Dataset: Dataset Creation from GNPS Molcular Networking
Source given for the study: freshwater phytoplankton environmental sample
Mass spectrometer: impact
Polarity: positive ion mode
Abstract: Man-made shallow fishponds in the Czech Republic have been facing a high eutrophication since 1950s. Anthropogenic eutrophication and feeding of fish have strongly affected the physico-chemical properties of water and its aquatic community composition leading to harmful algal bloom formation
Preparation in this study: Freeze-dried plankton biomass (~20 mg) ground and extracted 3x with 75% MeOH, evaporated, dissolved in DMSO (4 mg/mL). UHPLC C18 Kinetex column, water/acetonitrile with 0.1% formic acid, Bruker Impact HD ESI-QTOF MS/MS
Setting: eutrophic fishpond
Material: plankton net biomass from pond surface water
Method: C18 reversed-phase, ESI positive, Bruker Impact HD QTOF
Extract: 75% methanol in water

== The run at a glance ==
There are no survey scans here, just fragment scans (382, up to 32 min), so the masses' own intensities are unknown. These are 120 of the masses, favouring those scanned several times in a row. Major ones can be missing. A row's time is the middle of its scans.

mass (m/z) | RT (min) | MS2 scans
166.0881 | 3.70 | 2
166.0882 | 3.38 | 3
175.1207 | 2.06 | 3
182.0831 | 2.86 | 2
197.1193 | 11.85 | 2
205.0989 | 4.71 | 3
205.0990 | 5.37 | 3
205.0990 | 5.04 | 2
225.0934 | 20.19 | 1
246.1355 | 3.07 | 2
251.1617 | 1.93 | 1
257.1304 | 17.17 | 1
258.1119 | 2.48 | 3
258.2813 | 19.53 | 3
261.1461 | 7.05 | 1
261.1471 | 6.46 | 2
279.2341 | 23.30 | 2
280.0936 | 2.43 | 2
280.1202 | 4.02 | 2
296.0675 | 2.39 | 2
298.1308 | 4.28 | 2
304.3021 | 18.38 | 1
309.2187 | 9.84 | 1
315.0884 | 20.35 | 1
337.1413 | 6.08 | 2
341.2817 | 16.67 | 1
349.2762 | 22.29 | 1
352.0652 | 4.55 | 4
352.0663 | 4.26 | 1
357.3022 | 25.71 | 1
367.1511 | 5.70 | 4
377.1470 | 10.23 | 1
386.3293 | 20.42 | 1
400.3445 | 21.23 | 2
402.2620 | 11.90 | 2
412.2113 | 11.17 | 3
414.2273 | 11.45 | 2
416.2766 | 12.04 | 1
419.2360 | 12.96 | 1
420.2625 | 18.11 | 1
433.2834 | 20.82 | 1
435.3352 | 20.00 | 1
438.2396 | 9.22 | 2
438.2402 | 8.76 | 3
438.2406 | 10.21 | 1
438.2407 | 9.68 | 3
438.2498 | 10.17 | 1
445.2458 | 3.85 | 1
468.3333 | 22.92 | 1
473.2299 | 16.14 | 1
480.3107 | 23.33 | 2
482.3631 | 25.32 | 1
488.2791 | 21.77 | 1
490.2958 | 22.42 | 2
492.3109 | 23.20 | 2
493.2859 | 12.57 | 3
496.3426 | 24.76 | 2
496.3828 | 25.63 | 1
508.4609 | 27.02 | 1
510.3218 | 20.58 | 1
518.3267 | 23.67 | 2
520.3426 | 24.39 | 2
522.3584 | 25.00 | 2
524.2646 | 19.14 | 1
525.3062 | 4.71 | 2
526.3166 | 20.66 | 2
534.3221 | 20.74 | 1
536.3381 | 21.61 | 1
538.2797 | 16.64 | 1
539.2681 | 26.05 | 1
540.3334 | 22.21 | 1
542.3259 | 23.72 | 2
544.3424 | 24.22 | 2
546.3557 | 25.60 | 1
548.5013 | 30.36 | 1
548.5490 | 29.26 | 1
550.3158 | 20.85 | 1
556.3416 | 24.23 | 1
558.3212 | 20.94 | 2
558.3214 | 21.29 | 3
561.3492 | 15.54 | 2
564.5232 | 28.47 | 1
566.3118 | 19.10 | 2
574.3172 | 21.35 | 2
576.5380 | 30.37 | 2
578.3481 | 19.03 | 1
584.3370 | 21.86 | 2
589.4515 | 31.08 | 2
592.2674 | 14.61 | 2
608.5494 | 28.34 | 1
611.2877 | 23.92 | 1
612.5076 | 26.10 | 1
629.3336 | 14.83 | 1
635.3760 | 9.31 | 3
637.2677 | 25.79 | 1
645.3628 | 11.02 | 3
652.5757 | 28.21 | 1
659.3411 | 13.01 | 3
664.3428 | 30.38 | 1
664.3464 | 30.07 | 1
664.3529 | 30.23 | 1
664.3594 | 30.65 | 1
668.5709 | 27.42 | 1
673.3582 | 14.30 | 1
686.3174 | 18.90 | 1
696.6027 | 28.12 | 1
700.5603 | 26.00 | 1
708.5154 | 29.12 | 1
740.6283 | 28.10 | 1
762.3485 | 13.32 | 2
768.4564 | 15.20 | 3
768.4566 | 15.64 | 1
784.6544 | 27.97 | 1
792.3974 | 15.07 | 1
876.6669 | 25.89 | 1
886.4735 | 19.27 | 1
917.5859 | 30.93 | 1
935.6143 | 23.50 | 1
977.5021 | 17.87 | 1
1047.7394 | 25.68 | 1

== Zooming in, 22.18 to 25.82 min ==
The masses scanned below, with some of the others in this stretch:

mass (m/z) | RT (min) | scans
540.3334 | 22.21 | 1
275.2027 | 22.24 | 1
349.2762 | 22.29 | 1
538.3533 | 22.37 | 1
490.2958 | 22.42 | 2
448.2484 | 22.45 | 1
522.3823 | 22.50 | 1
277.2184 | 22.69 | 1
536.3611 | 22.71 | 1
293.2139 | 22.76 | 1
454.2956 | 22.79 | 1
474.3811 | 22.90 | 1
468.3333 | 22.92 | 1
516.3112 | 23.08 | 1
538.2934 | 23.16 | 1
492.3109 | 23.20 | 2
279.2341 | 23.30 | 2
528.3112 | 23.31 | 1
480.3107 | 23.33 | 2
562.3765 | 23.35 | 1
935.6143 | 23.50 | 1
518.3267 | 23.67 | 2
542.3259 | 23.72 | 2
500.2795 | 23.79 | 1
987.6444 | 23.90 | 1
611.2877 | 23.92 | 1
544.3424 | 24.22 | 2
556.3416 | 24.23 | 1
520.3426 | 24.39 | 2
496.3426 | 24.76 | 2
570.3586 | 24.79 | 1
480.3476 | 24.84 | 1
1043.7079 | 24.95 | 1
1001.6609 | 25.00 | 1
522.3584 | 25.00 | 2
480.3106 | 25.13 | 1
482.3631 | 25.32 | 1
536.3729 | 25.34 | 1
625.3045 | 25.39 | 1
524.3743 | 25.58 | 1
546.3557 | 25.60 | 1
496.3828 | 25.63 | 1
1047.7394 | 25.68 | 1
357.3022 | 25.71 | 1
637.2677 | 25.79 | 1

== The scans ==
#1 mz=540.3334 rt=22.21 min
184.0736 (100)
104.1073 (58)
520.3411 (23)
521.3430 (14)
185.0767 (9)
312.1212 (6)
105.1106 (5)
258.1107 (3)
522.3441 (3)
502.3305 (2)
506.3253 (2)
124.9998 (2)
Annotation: C25H51NO9P+; most likely C25H50NO9P as [M+H]+. No structure assigned. Class: Glycerophospholipids.
Fragment ions:
  312.1212 C11H23NO7P+
  184.0736 C5H15NO4P+
  104.1073 C5H14NO+

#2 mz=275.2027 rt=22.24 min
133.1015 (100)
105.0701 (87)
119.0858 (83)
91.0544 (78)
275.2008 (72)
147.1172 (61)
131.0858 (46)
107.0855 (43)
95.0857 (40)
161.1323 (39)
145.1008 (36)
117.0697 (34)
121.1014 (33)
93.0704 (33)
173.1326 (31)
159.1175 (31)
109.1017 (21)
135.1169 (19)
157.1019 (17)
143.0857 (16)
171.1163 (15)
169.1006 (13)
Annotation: Composition C18H27O2+; not identified further. Class: Fatty Acyls.
Fragment ions:
  275.2008 precursor
  173.1326 C13H17+ (loss of C5H10O2)
  171.1163 C13H15+ (loss of C5H12O2)
  161.1323 C12H17+ (loss of C6H10O2)
  159.1175 C12H15+ (loss of C6H12O2)
  157.1019 C12H13+ (loss of C6H14O2)
  147.1172 C11H15+ (loss of C7H12O2)
  145.1008 C11H13+ (loss of C7H14O2)
  143.0857 C11H11+ (loss of C7H16O2)
  135.1169 C10H15+ (loss of C8H12O2)
  133.1015 C10H13+ (loss of C8H14O2)
  131.0858 C10H11+ (loss of C8H16O2)
  121.1014 C9H13+ (loss of C9H14O2)
  119.0858 C9H11+ (loss of C9H16O2)
  117.0697 C9H9+ (loss of C9H18O2)
  109.1017 C8H13+ (loss of C10H14O2)
  107.0855 C8H11+ (loss of C10H16O2)
  105.0701 C8H9+ (loss of C10H18O2)
  95.0857 C7H11+ (loss of C11H16O2)
  93.0704 C7H9+ (loss of C11H18O2)
  91.0544 C7H7+ (loss of C11H20O2)

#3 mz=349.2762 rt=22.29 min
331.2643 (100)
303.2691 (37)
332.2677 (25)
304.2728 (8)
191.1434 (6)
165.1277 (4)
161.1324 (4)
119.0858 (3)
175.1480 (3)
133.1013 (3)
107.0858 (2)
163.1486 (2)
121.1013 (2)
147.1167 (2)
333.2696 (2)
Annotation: Composition C22H37O3+; not identified further.
Fragment ions:
  331.2643 C22H35O2+ (loss of H2O)
  303.2691 C21H35O+ (loss of CH2O2)
  191.1434 C13H19O+ (loss of C9H18O2)

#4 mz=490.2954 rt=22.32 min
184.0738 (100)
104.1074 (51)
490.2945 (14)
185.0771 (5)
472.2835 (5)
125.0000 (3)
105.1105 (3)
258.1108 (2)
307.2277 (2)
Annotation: LPC 16:3, C24H44NO7P, [M+H]+; lysophosphatidylcholine by its class-specific fragments.
Fragment ions:
  490.2945 precursor
  472.2835 C24H43NO6P+ (loss of H2O)
  184.0738 C5H15NO4P+
  104.1074 C5H14NO+

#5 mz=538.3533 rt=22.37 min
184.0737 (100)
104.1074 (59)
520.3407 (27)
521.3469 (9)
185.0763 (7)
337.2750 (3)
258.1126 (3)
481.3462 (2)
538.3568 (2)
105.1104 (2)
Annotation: C26H53NO8P+; most likely C26H52NO8P as [M+H]+. No structure assigned. Class: Glycerophospholipids.
Fragment ions:
  538.3568 precursor
  520.3407 C26H51NO7P+ (loss of H2O)
  184.0737 C5H15NO4P+
  104.1074 C5H14NO+

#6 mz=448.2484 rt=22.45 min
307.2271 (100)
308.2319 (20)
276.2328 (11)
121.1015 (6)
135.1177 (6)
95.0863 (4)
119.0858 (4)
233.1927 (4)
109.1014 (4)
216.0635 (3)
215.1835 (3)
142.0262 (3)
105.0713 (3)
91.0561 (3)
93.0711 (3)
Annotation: lysophosphatidylethanolamine; LPE 16:3; C21H38NO7P; [M+H]+. The chain is known only by its carbons and double bonds.
Fragment ions:
  307.2271 C19H31O3+ (loss of C2H8NO4P)
  276.2328 C18H30NO+ (loss of C3H9O6P)
  135.1177 C10H15+
  121.1015 C9H13+
  95.0863 C7H11+

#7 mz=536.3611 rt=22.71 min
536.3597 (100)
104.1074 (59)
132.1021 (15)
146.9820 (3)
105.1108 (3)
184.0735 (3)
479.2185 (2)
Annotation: Likely LDGCC 20:5, CCC=CCC=CCC=CCC=CCC=CCCCC(=O)OCC(O)COC(OCC[N+](C)(C)C)C(=O)[O-] or a close isomer (C30H49NO7, [M+H]+).
Fragment ions:
  536.3597 precursor
  132.1021 C6H14NO2+
  104.1074 C5H14NO+

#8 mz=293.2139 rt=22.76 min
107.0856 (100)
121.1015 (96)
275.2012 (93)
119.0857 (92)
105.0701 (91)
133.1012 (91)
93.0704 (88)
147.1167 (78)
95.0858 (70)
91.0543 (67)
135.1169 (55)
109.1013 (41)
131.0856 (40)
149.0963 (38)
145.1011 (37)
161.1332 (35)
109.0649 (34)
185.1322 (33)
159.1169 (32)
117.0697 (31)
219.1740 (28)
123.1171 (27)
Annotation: Composition C18H29O3+; not identified further. Class: Fatty Acyls.
Fragment ions:
  275.2012 C18H27O2+ (loss of H2O)
  219.1740 C15H23O+ (loss of C3H6O2)
  161.1332 C12H17+ (loss of C6H12O3)
  159.1169 C12H15+ (loss of C6H14O3)
  149.0963 C10H13O+ (loss of C8H16O2)
  147.1167 C11H15+ (loss of C7H14O3)
  145.1011 C11H13+ (loss of C7H16O3)
  135.1169 C10H15+ (loss of C8H14O3)
  133.1012 C10H13+ (loss of C8H16O3)
  131.0856 C10H11+ (loss of C8H18O3)
  123.1171 C9H15+ (loss of C9H14O3)
  121.1015 C9H13+ (loss of C9H16O3)
  119.0857 C9H11+ (loss of C9H18O3)
  117.0697 C9H9+ (loss of C9H20O3)
  109.1013 C8H13+ (loss of C10H16O3)
  109.0649 C7H9O+ (loss of C11H20O2)
  107.0856 C8H11+ (loss of C10H18O3)
  105.0701 C8H9+ (loss of C10H20O3)
  95.0858 C7H11+ (loss of C11H18O3)
  93.0704 C7H9+
  91.0543 C7H7+

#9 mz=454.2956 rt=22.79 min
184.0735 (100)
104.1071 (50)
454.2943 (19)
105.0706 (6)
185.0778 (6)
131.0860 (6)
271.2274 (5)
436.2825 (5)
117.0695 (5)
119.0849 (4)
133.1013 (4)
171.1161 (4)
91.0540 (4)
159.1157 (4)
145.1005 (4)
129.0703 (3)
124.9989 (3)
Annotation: [M+H]+ of LPC 13:0, C21H44NO7P (rule-based lipid annotation).
Fragment ions:
  454.2943 precursor
  436.2825 C21H43NO6P+ (loss of H2O)
  271.2274 C16H31O3+ (loss of C5H14NO4P)
  184.0735 C5H15NO4P+
  171.1161 C13H15+
  133.1013 C10H13+
  131.0860 C10H11+
  119.0849 C9H11+
  117.0695 C9H9+
  105.0706 C8H9+
  104.1071 C5H14NO+
  91.0540 C7H7+

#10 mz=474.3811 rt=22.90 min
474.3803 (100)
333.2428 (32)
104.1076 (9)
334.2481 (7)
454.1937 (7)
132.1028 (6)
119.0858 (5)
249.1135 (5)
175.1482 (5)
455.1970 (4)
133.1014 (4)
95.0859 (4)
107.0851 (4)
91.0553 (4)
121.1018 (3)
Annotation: Low-mass fragments fit 133.1014 C10H13+, 132.1028 C6H14NO2+, 121.1018 C9H13+, 119.0858 C9H11+, 107.0851 C8H11+, 104.1076 C5H14NO+, 95.0859 C7H11+. Possible markers: 104.1076 (choline). Candidate ion formulas, none certain: C26H52NO6+, score 0.45.

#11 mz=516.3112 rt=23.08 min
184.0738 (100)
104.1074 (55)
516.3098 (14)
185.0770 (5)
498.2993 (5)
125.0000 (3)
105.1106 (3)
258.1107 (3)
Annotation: Level 3: LPC 18:4 | C26H46NO7P | [M+H]+.
Fragment ions:
  516.3098 precursor
  498.2993 C26H45NO6P+ (loss of H2O)
  184.0738 C5H15NO4P+
  104.1074 C5H14NO+

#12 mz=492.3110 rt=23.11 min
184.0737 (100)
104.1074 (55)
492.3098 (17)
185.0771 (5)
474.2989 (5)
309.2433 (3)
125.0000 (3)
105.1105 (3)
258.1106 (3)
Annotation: Fragments are those of a lysophosphatidylcholine. Mass fits LPC 16:2, C24H46NO7P, as [M+H]+.
Fragment ions:
  492.3098 precursor
  474.2989 C24H45NO6P+ (loss of H2O)
  184.0737 C5H15NO4P+
  104.1074 C5H14NO+

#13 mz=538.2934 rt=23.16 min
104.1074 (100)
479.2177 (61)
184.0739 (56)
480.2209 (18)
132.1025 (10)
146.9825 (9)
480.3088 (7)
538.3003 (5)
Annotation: Comes out with scan 11, and the two masses fit one molecule, C26H46NO7P, as [M+H]+ there and [M+Na]+ here. The ion is then C26H46NNaO7P+.
Fragment ions:
  479.2177 C23H37NaO7P+ (loss of C3H9N)
  146.9825 C2H5NaO4P+
  132.1025 C6H14NO2+
  104.1074 C5H14NO+

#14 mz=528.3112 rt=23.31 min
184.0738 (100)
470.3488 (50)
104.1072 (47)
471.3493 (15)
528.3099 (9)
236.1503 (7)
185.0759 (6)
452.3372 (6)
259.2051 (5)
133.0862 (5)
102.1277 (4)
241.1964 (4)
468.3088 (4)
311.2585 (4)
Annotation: [M+H]+ of LPC 19:5, C27H46NO7P (rule-based lipid annotation).
Fragment ions:
  528.3099 precursor
  259.2051 C18H27O+
  184.0738 C5H15NO4P+
  104.1072 C5H14NO+

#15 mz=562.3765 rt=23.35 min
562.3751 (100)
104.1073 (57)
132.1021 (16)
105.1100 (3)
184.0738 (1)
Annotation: [M+H]+ of C32H51NO7; a weak lead is LDGCC 22:6, CCC=CCC=CCC=CCC=CCC=CCC=CCCC(=O)OCC(O)COC(OCC[N+](C)(C)C)C(=O)[O-] or something close to it.
Fragment ions:
  562.3751 precursor
  132.1021 C6H14NO2+
  104.1073 C5H14NO+

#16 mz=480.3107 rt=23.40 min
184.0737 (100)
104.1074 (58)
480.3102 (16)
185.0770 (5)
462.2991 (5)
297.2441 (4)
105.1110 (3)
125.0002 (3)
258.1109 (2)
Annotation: LPC 15:1, C23H46NO7P, [M+H]+; lysophosphatidylcholine by its class-specific fragments.
Fragment ions:
  480.3102 precursor
  462.2991 C23H45NO6P+ (loss of H2O)
  184.0737 C5H15NO4P+
  104.1074 C5H14NO+

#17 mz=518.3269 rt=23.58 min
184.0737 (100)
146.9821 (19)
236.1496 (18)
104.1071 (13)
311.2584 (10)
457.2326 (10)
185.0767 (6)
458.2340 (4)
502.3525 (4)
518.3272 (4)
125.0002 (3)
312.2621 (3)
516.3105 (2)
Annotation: Likely the lipid LPC 18:3 (C26H48NO7P, [M+H]+).
Fragment ions:
  518.3272 precursor
  311.2584 C19H35O3+
  184.0737 C5H15NO4P+
  104.1071 C5H14NO+

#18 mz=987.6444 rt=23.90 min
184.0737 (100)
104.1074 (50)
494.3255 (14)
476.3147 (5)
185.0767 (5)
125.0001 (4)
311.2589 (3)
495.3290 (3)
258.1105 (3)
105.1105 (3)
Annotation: Best ion formula, uncertain: C48H97N2O14P2+. Class: Glycerophospholipids.
Fragment ions:
  184.0737 C5H15NO4P+
  125.0001 C2H6O4P+
  104.1074 C5H14NO+

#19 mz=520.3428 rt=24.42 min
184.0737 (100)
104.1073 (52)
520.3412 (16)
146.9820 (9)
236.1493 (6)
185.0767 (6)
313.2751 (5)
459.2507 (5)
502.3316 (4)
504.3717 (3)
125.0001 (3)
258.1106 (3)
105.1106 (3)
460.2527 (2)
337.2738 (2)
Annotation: Tentatively the lipid LPC 18:2 (C26H50NO7P, [M+H]+).
Fragment ions:
  520.3412 precursor
  502.3316 C26H49NO6P+ (loss of H2O)
  313.2751 C19H37O3+
  184.0737 C5H15NO4P+
  104.1073 C5H14NO+

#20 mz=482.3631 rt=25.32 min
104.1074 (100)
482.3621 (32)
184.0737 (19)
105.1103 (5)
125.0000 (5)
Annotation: Likely the lipid LPC O-16:0 (C24H52NO6P, [M+H]+).
Fragment ions:
  482.3621 precursor
  184.0737 C5H15NO4P+
  125.0000 C2H6O4P+
  104.1074 C5H14NO+

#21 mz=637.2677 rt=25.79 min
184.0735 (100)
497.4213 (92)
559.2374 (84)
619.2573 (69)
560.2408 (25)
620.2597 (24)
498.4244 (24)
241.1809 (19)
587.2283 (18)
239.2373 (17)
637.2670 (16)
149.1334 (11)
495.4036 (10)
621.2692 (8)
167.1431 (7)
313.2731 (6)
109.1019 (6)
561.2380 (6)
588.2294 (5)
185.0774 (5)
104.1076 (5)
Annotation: Low-mass fragments fit 149.1334 C11H17+, 109.1019 C8H13+, 104.1076 C5H14NO+.

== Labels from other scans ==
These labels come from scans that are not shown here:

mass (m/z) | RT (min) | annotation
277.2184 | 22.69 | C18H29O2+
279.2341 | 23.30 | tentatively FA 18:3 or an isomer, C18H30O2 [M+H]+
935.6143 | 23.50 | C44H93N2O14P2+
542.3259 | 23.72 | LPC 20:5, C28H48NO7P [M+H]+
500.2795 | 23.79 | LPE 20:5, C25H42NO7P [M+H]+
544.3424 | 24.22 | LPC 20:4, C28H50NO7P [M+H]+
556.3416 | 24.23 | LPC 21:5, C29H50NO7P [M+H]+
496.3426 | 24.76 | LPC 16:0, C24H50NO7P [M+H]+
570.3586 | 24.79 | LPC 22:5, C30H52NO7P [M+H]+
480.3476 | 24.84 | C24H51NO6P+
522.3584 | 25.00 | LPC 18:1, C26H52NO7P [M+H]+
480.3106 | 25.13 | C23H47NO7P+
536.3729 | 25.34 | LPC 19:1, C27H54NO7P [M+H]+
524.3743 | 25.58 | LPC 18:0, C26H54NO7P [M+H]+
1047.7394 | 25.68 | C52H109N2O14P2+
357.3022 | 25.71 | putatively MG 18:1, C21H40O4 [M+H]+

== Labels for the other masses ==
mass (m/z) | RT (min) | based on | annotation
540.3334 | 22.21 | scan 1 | probably C25H50NO9P [M+H]+
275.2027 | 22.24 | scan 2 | C18H27O2+
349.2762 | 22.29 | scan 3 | C22H37O3+
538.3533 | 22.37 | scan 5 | probably C26H52NO8P [M+H]+
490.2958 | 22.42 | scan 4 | LPC 16:3, C24H44NO7P [M+H]+
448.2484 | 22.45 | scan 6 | LPE 16:3, C21H38NO7P [M+H]+
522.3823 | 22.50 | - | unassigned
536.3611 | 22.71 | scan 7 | likely LDGCC 20:5 or an isomer, C30H49NO7 [M+H]+
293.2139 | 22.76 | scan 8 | C18H29O3+
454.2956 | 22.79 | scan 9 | LPC 13:0, C21H44NO7P [M+H]+
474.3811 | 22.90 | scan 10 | unassigned
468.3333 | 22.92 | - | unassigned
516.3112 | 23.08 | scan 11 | LPC 18:4, C26H46NO7P [M+H]+
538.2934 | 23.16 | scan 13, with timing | probably [M+Na]+ of the molecule that gives 516.3112 (LPC 18:4)
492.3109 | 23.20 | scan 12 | LPC 16:2, C24H46NO7P [M+H]+
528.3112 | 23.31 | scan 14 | LPC 19:5, C27H46NO7P [M+H]+
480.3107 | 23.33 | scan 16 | LPC 15:1, C23H46NO7P [M+H]+
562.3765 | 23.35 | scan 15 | tentatively LDGCC 22:6 or an isomer, C32H51NO7 [M+H]+
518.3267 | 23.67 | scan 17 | likely LPC 18:3, C26H48NO7P [M+H]+
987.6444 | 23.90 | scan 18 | tentatively C48H97N2O14P2+
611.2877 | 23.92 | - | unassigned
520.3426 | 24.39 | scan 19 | tentatively LPC 18:2, C26H50NO7P [M+H]+
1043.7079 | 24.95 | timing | probably [2M+H]+ of the molecule that gives 522.3584 (LPC 18:1)
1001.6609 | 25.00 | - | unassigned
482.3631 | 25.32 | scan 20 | likely LPC O-16:0, C24H52NO6P [M+H]+
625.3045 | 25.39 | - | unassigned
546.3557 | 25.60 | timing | probably [M+Na]+ of the molecule that gives 524.3743 (LPC 18:0)
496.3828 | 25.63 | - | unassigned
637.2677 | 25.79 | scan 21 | unassigned

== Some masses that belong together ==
- At 23.08 min, 2 masses probably come from one molecule, LPC 18:4 (C26H46NO7P): 516.3112 [M+H]+ and 538.2934 [M+Na]+.
- At 25.00 min, 2 masses probably come from one molecule, LPC 18:1 (C26H52NO7P): 522.3584 [M+H]+ and 1043.7079 [2M+H]+.
- At 25.58 min, 2 masses probably come from one molecule, LPC 18:0 (C26H54NO7P): 524.3743 [M+H]+ and 546.3557 [M+Na]+.